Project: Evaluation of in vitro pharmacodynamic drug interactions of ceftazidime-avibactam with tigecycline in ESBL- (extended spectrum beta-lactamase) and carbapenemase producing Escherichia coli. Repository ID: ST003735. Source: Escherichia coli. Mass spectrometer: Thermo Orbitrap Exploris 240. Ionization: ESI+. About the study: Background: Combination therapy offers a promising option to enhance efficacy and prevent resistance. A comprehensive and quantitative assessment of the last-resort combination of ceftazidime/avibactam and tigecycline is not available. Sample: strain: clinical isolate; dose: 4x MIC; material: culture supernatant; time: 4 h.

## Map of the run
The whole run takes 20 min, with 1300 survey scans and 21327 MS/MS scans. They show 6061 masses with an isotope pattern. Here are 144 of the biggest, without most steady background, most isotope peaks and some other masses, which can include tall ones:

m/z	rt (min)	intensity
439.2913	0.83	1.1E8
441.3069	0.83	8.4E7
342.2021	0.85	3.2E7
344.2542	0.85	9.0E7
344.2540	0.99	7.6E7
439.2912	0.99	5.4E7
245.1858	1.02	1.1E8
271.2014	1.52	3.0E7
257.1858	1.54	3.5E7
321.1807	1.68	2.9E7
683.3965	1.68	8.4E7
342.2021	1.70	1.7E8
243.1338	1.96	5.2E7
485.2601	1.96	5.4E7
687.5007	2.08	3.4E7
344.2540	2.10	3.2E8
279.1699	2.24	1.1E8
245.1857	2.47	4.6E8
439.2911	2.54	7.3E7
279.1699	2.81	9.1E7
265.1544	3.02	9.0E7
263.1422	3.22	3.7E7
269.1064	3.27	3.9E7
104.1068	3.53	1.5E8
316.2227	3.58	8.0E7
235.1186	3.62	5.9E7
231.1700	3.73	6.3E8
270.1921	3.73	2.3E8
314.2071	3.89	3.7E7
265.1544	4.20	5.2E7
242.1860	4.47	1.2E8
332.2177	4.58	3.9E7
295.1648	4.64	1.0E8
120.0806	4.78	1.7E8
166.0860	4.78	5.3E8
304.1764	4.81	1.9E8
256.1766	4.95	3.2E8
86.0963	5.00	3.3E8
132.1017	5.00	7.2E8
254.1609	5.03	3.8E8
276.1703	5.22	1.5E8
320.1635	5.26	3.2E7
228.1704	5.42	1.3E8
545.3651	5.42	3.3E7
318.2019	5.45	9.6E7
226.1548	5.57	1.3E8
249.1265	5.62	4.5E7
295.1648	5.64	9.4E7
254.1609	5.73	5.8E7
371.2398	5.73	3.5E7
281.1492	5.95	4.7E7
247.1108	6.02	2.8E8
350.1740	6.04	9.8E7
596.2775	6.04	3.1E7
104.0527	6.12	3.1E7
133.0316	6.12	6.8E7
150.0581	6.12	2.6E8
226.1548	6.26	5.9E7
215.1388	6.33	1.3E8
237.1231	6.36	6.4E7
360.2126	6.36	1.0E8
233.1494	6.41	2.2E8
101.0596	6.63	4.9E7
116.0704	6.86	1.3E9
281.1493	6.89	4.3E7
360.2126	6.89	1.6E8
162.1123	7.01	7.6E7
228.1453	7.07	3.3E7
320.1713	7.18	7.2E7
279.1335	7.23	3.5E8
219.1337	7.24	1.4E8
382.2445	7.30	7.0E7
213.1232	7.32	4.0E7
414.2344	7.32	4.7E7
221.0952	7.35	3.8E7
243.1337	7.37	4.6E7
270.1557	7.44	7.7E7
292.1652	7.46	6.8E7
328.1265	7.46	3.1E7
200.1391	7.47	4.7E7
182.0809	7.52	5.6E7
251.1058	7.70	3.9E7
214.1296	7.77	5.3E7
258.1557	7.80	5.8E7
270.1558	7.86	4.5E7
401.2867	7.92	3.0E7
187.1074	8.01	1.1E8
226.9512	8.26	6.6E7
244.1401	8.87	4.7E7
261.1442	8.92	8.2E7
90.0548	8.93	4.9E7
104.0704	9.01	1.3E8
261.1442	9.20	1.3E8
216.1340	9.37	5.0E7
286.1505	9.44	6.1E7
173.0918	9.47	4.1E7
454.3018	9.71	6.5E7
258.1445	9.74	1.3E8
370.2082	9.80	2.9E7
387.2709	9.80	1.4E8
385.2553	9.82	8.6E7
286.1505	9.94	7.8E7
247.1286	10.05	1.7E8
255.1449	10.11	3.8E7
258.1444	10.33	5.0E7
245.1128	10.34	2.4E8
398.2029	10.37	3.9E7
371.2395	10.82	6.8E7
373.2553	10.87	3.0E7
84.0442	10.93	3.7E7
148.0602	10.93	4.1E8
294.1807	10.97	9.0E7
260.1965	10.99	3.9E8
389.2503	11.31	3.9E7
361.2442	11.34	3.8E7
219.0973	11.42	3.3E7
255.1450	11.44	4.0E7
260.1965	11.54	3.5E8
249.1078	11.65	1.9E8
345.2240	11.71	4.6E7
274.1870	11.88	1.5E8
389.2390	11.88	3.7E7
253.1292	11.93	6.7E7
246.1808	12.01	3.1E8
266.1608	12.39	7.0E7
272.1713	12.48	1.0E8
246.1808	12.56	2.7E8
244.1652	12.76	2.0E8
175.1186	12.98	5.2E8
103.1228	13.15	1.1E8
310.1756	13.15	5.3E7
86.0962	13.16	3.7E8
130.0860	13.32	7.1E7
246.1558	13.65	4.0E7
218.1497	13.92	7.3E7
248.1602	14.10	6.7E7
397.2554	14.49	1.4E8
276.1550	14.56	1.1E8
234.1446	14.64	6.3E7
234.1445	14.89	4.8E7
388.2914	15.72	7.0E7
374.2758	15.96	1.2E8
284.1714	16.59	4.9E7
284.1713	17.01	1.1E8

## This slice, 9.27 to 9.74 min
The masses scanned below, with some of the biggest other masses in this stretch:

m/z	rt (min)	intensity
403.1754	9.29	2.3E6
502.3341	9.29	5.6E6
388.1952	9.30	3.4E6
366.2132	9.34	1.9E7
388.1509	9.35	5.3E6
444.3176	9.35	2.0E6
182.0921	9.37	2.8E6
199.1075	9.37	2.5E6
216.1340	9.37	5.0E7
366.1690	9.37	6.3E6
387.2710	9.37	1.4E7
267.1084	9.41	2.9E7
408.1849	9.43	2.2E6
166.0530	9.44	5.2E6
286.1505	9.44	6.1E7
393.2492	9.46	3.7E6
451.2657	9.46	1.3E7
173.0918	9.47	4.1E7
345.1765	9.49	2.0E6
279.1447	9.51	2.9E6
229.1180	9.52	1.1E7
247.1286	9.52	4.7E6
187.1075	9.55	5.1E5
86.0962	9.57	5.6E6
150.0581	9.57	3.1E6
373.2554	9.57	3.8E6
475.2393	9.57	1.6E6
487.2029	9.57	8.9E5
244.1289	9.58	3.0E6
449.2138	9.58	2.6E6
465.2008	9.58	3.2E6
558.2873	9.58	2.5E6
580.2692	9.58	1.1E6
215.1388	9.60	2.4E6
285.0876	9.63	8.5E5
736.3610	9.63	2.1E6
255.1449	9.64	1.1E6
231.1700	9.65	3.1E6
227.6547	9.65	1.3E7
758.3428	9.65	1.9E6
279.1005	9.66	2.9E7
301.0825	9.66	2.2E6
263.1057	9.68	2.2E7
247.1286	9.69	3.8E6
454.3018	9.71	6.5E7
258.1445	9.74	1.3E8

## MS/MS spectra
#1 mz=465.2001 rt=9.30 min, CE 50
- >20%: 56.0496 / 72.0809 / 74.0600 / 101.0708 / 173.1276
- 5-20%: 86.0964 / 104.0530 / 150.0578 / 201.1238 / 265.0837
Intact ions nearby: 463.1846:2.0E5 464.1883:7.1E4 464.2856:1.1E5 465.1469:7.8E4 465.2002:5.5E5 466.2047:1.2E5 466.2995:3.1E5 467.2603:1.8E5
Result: C18H33N4O8S+; most likely C18H32N4O8S as [M+H]+. No structure assigned. Likely class: Carboxylic acids and derivatives.
Peak formulas, by exact mass:
  201.1238 C9H17N2O3+
  173.1276 C8H17N2O2+
  150.0578 C5H12NO2S+
  104.0530 C4H10NS+
  101.0708 C4H9N2O+
  86.0964 C5H12N+
  74.0600 C3H8NO+
  72.0809 C4H10N+
  56.0496 C3H6N+
Candidates for C18H32N4O8S [M+H]+, with the chance of each:
  CSCCC(NC(=O)C(CC(=O)O)NC(=O)C(NC(=O)C(N)C(C)O)C(C)C)C(=O)O (in silico) 0.06
  CSCCC(NC(=O)CC(NC(=O)C(NC(=O)C(N)C(C)O)C(C)C)C(=O)O)C(=O)O (in silico) 0.05
  not listed 0.89

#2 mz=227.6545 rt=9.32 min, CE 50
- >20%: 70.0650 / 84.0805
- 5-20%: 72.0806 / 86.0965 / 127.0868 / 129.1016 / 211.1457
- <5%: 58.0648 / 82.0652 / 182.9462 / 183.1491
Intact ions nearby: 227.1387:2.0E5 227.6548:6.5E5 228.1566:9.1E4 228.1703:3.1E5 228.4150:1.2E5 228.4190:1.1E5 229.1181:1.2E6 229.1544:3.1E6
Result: No annotation.

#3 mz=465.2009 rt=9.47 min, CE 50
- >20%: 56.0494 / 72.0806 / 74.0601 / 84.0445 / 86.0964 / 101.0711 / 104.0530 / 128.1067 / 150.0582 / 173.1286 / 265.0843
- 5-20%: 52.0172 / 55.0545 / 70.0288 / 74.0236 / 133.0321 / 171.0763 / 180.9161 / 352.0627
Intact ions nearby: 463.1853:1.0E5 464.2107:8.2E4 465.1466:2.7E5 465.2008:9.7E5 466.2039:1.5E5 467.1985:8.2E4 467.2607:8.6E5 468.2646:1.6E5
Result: C18H33N4O8S+; most likely C18H32N4O8S as [M+H]+. No structure assigned. Likely class: Carboxylic acids and derivatives.
Peak formulas, by exact mass:
  265.0843 C9H17N2O5S+
  173.1286 C8H17N2O2+
  171.0763 C7H11N2O3+
  150.0582 C5H12NO2S+
  133.0321 C5H9O2S+
  128.1067 C7H14NO+
  104.0530 C4H10NS+
  101.0711 C4H9N2O+
  86.0964 C5H12N+
  84.0445 C4H6NO+
  74.0601 C3H8NO+
  74.0236 C2H4NO2+
  72.0806 C4H10N+
  70.0288 C3H4NO+
  56.0494 C3H6N+
  55.0545 C4H7+
  52.0172 C3H2N+
Candidates for C18H32N4O8S [M+H]+, with the chance of each:
  CSCCC(NC(=O)C(CC(=O)O)NC(=O)C(NC(=O)C(N)C(C)O)C(C)C)C(=O)O (in silico) 0.06
  CSCCC(NC(=O)CC(NC(=O)C(NC(=O)C(N)C(C)O)C(C)C)C(=O)O)C(=O)O (in silico) 0.05
  not listed 0.89

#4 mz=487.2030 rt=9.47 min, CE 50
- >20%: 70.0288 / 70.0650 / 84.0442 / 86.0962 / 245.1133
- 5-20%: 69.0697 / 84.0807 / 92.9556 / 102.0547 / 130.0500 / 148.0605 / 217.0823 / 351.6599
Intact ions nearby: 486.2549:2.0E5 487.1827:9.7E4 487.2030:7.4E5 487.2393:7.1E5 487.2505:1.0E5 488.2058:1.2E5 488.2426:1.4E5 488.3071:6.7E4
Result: C20H31N4O10+; most likely C20H30N4O10 as [M+H]+. No structure assigned.
Peak formulas, by exact mass:
  245.1133 C10H17N2O5+
  217.0823 C8H13N2O5+
  148.0605 C5H10NO4+
  130.0500 C5H8NO3+
  102.0547 C4H8NO2+
  86.0962 C5H12N+
  84.0807 C5H10N+
  84.0442 C4H6NO+
  70.0650 C4H8N+
  70.0288 C3H4NO+
  69.0697 C5H9+
Candidates for C20H30N4O10 [M+H]+, with the chance of each:
  CCC(C)C(NC(=O)C1CCC(=O)N1)C(=O)NC(CC(=O)O)C(=O)NC(CCC(=O)O)C(=O)O (in silico) 0.07
  CC(C)CC(NC(=O)C1CCC(=O)N1)C(=O)NC(CC(=O)O)C(=O)NC(CCC(=O)O)C(=O)O (in silico) 0.05
  not listed 0.88

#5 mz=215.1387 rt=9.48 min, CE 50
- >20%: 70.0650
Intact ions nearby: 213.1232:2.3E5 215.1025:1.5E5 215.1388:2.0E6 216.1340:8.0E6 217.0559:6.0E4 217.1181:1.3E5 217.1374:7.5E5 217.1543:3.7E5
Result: The ion is C10H19N2O3+. Likely class: Carboxylic acids and derivatives. May be an in-source fragment.
Peak formulas, by exact mass:
  70.0650 C4H8N+

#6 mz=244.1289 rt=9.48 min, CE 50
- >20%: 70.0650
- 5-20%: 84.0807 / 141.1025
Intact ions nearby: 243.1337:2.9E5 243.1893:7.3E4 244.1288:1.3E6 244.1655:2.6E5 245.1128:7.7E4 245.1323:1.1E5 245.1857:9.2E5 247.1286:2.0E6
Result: The ion is C10H18N3O4+.
Peak formulas, by exact mass:
  141.1025 C7H13N2O+
  84.0807 C5H10N+
  70.0650 C4H8N+

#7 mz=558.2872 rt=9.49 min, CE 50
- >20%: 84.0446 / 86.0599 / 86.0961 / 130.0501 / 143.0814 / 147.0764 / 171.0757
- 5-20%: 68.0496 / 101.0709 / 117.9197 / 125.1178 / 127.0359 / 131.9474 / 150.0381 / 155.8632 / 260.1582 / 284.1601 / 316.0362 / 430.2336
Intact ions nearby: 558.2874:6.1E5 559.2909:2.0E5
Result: C23H40N7O9+; most likely C23H39N7O9 as [M+H]+. No structure assigned.
Peak formulas, by exact mass:
  284.1601 C13H22N3O4+
  171.0757 C7H11N2O3+
  147.0764 C5H11N2O3+
  143.0814 C6H11N2O2+
  130.0501 C5H8NO3+
  101.0709 C4H9N2O+
  86.0961 C5H12N+
  86.0599 C4H8NO+
  84.0446 C4H6NO+
  68.0496 C4H6N+

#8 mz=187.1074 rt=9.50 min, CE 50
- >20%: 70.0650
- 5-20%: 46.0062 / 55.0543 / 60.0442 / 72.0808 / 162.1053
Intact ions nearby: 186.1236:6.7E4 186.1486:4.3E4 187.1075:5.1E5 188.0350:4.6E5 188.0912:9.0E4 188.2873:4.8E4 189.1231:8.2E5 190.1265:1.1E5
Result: The ion is C8H15N2O3+. Likely class: Carboxylic acids and derivatives. May be an in-source fragment.
Peak formulas, by exact mass:
  72.0808 C4H10N+
  70.0650 C4H8N+
  60.0442 C2H6NO+
  55.0543 C4H7+

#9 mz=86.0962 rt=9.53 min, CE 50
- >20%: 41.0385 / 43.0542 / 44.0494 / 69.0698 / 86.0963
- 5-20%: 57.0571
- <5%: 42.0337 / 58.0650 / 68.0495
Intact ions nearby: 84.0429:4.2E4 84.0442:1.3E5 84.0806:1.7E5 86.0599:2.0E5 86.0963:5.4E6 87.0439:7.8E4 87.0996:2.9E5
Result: The ion is C5H12N+.
Peak formulas, by exact mass:
  86.0963 precursor
  69.0698 C5H9+
  58.0650 C3H8N+
  44.0494 C2H6N+
  43.0542 C3H7+
  42.0337 C2H4N+
  41.0385 C3H5+

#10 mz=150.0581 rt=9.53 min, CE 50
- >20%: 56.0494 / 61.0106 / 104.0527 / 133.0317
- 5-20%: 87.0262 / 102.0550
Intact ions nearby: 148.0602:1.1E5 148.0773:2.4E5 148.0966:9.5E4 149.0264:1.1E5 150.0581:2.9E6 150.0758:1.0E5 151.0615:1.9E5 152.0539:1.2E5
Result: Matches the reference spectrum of Methionine. Formula C5H11NO2S, ion [M+H]+, structure NC(CCSC)C(=O)O. Belongs to Organic acids and derivatives / Carboxylic acids and derivatives.
Peak formulas, by exact mass:
  133.0317 C5H9O2S+
  104.0527 C4H10NS+
  102.0550 C4H8NO2+
  61.0106 C2H5S+
  56.0494 C3H6N+

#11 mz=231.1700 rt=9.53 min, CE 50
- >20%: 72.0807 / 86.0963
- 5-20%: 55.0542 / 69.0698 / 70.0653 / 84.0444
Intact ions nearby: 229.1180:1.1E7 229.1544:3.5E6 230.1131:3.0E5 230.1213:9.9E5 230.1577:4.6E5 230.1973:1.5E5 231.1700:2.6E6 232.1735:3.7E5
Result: C11H23N2O3+; most likely C11H22N2O3 as [M+H]+. No structure assigned. Likely class: Carboxylic acids and derivatives.
Peak formulas, by exact mass:
  86.0963 C5H12N+
  84.0444 C4H6NO+
  72.0807 C4H10N+
  70.0653 C4H8N+
  69.0698 C5H9+
  55.0542 C4H7+

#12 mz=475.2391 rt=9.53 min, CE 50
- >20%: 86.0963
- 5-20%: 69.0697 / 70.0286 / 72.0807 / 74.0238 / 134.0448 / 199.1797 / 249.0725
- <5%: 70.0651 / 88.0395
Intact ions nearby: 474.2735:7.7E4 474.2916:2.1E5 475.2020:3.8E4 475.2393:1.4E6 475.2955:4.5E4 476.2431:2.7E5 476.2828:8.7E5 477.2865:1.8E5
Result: The ion is C20H35N4O9+. Likely class: Polypeptides.
Peak formulas, by exact mass:
  249.0725 C8H13N2O7+
  199.1797 C11H23N2O+
  134.0448 C4H8NO4+
  88.0395 C3H6NO2+
  86.0963 C5H12N+
  74.0238 C2H4NO2+
  72.0807 C4H10N+
  70.0651 C4H8N+
  70.0286 C3H4NO+
  69.0697 C5H9+

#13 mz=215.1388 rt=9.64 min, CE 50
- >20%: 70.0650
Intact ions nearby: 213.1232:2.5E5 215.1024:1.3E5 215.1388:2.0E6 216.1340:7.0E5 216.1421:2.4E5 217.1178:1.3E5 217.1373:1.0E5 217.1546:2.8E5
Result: The ion is C10H19N2O3+. Likely class: Carboxylic acids and derivatives. May be an in-source fragment.
Peak formulas, by exact mass:
  70.0650 C4H8N+

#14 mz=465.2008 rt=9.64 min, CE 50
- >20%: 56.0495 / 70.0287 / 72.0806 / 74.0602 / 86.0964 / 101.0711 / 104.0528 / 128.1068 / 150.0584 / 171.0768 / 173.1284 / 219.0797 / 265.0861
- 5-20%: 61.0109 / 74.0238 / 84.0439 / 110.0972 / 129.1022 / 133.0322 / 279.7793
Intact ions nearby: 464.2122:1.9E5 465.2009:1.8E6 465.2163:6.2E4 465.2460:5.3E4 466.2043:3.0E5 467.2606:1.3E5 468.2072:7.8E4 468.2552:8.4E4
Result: C18H33N4O8S+; most likely C18H32N4O8S as [M+H]+. No structure assigned. Likely class: Carboxylic acids and derivatives.
Peak formulas, by exact mass:
  173.1284 C8H17N2O2+
  171.0768 C7H11N2O3+
  150.0584 C5H12NO2S+
  133.0322 C5H9O2S+
  129.1022 C6H13N2O+
  128.1068 C7H14NO+
  110.0972 C7H12N+
  104.0528 C4H10NS+
  101.0711 C4H9N2O+
  86.0964 C5H12N+
  84.0439 C4H6NO+
  74.0602 C3H8NO+
  74.0238 C2H4NO2+
  72.0806 C4H10N+
  70.0287 C3H4NO+
  61.0109 C2H5S+
  56.0495 C3H6N+
Candidates for C18H32N4O8S [M+H]+, with the chance of each:
  CSCCC(NC(=O)C(CC(=O)O)NC(=O)C(NC(=O)C(N)C(C)O)C(C)C)C(=O)O (in silico) 0.06
  CSCCC(NC(=O)CC(NC(=O)C(NC(=O)C(N)C(C)O)C(C)C)C(=O)O)C(=O)O (in silico) 0.05
  not listed 0.89

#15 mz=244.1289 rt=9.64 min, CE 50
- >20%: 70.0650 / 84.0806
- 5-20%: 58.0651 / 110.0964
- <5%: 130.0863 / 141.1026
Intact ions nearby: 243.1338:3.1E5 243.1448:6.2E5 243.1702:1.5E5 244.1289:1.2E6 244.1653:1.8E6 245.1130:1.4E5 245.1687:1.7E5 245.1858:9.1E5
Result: C10H18N3O4+; most likely C10H17N3O4 as [M+H]+. No structure assigned.
Peak formulas, by exact mass:
  141.1026 C7H13N2O+
  130.0863 C6H12NO2+
  110.0964 C7H12N+
  84.0806 C5H10N+
  70.0650 C4H8N+
  58.0651 C3H8N+
Candidates for C10H17N3O4 [M+H]+, with the chance of each:
  Pro-Ala-Gly, CC(NC(=O)C1CCCN1)C(=O)NCC(=O)O 0.17
  not listed 0.83

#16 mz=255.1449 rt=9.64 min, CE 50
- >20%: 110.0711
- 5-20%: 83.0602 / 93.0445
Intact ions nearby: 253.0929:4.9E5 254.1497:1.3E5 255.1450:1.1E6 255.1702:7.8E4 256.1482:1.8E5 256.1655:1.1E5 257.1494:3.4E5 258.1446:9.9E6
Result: Formula C11H18N4O3, ion [M+H]+. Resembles histidyl-dl-valine (CC(C)C(NC(=O)C(N)Cc1c[nH]cn1)C(=O)O) but not peak for peak; possibly an isomer. Compound class: Organic acids and derivatives > Carboxylic acids and derivatives.
Peak formulas, by exact mass:
  110.0711 C5H8N3+
  93.0445 C5H5N2+
  83.0602 C4H7N2+

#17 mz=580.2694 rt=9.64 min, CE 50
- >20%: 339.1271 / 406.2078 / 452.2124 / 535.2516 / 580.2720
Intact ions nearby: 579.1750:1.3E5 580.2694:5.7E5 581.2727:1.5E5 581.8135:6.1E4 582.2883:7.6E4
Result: Appears at about the same time as scan 7, and the two masses fit one molecule, C23H39N7O9, as [M+H]+ there and [M+Na]+ here. That would make the ion C23H39N7NaO9+.
Peak formulas, by exact mass:
  580.2720 precursor
  339.1271 C12H20N4NaO6+

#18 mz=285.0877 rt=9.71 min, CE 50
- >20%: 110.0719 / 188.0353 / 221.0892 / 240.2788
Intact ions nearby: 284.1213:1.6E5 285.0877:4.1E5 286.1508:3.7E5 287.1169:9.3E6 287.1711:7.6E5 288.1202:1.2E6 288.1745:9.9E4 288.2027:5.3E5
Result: Tentative composition C10H18N2NaO4S+.
Peak formulas, by exact mass:
  221.0892 C9H14N2NaO3+
  188.0353 C5H11NNaO3S+

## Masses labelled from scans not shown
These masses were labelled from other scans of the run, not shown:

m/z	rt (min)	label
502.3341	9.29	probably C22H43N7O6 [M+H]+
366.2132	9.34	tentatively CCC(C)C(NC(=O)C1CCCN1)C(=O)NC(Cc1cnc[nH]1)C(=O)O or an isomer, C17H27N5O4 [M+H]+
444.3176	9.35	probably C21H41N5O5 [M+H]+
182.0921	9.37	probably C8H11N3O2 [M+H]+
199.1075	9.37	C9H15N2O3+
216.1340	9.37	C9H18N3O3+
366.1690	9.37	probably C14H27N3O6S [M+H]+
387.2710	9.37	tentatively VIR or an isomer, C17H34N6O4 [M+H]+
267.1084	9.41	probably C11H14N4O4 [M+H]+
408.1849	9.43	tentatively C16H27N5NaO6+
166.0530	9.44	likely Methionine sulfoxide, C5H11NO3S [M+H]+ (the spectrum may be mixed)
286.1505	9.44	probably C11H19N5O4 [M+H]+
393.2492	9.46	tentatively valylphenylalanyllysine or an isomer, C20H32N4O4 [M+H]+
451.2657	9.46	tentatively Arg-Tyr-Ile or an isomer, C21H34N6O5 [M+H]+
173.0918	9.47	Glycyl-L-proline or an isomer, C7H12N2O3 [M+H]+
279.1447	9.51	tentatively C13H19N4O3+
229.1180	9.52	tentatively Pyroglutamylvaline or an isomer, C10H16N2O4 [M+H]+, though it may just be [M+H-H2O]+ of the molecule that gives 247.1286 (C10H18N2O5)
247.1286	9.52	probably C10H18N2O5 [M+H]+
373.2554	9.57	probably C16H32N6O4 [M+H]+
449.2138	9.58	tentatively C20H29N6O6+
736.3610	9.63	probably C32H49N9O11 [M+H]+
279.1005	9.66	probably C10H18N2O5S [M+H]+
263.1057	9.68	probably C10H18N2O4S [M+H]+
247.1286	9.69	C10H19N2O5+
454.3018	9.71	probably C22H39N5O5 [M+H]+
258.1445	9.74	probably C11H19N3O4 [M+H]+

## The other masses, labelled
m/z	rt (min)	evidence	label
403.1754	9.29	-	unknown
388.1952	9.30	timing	probably [M+Na]+ of the molecule that gives 366.2132 (C17H27N5O4)
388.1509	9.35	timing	probably [M+Na]+ of the molecule that gives 366.1690 (C14H27N3O6S)
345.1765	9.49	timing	probably [2M+H]+ of the molecule that gives 173.0918 (Glycyl-L-proline or an isomer)
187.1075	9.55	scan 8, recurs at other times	C8H15N2O3+ (perhaps background, or a peak's tail)
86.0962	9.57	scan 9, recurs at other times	C5H12N+ (perhaps background, or a peak's tail)
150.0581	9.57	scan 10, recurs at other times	putatively Methionine, C5H11NO2S [M+H]+ (perhaps background, or a peak's tail)
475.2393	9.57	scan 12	C20H35N4O9+
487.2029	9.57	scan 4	probably C20H30N4O10 [M+H]+
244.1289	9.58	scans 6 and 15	probably C10H17N3O4 [M+H]+
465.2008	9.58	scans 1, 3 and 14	probably C18H32N4O8S [M+H]+
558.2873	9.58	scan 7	probably C23H39N7O9 [M+H]+
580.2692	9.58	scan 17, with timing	probably [M+Na]+ of the molecule that gives 558.2873 (C23H39N7O9)
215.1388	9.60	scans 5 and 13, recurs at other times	C10H19N2O3+ (perhaps background, or a peak's tail)
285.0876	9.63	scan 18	tentatively C10H18N2NaO4S+
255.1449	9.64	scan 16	tentatively histidyl-dl-valine or an isomer, C11H18N4O3 [M+H]+
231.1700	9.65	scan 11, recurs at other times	probably C11H22N2O3 [M+H]+ (perhaps background, or a peak's tail)
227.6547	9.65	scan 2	unknown
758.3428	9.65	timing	probably [M+Na]+ of the molecule that gives 736.3610 (C32H49N9O11)
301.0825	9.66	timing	probably [M+Na]+ of the molecule that gives 279.1005 (C10H18N2O5S)

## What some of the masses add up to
- At 9.34 min, 2 masses probably come from one molecule, tentatively CCC(C)C(NC(=O)C1CCCN1)C(=O)NC(Cc1cnc[nH]1)C(=O)O or an isomer (C17H27N5O4): 366.2132 [M+H]+ and 388.1952 [M+Na]+.
- At 9.37 min, 2 masses probably come from one molecule, C14H27N3O6S: 366.1690 [M+H]+ and 388.1509 [M+Na]+.
- At 9.47 min, 2 masses probably come from one molecule, Glycyl-L-proline or an isomer (C7H12N2O3): 173.0918 [M+H]+ and 345.1765 [2M+H]+.
- At 9.58 min, 2 masses probably come from one molecule, C23H39N7O9: 558.2873 [M+H]+ and 580.2692 [M+Na]+.
- At 9.63 min, 2 masses probably come from one molecule, C32H49N9O11: 736.3610 [M+H]+ and 758.3428 [M+Na]+.
- At 9.66 min, 2 masses probably come from one molecule, C10H18N2O5S: 279.1005 [M+H]+ and 301.0825 [M+Na]+.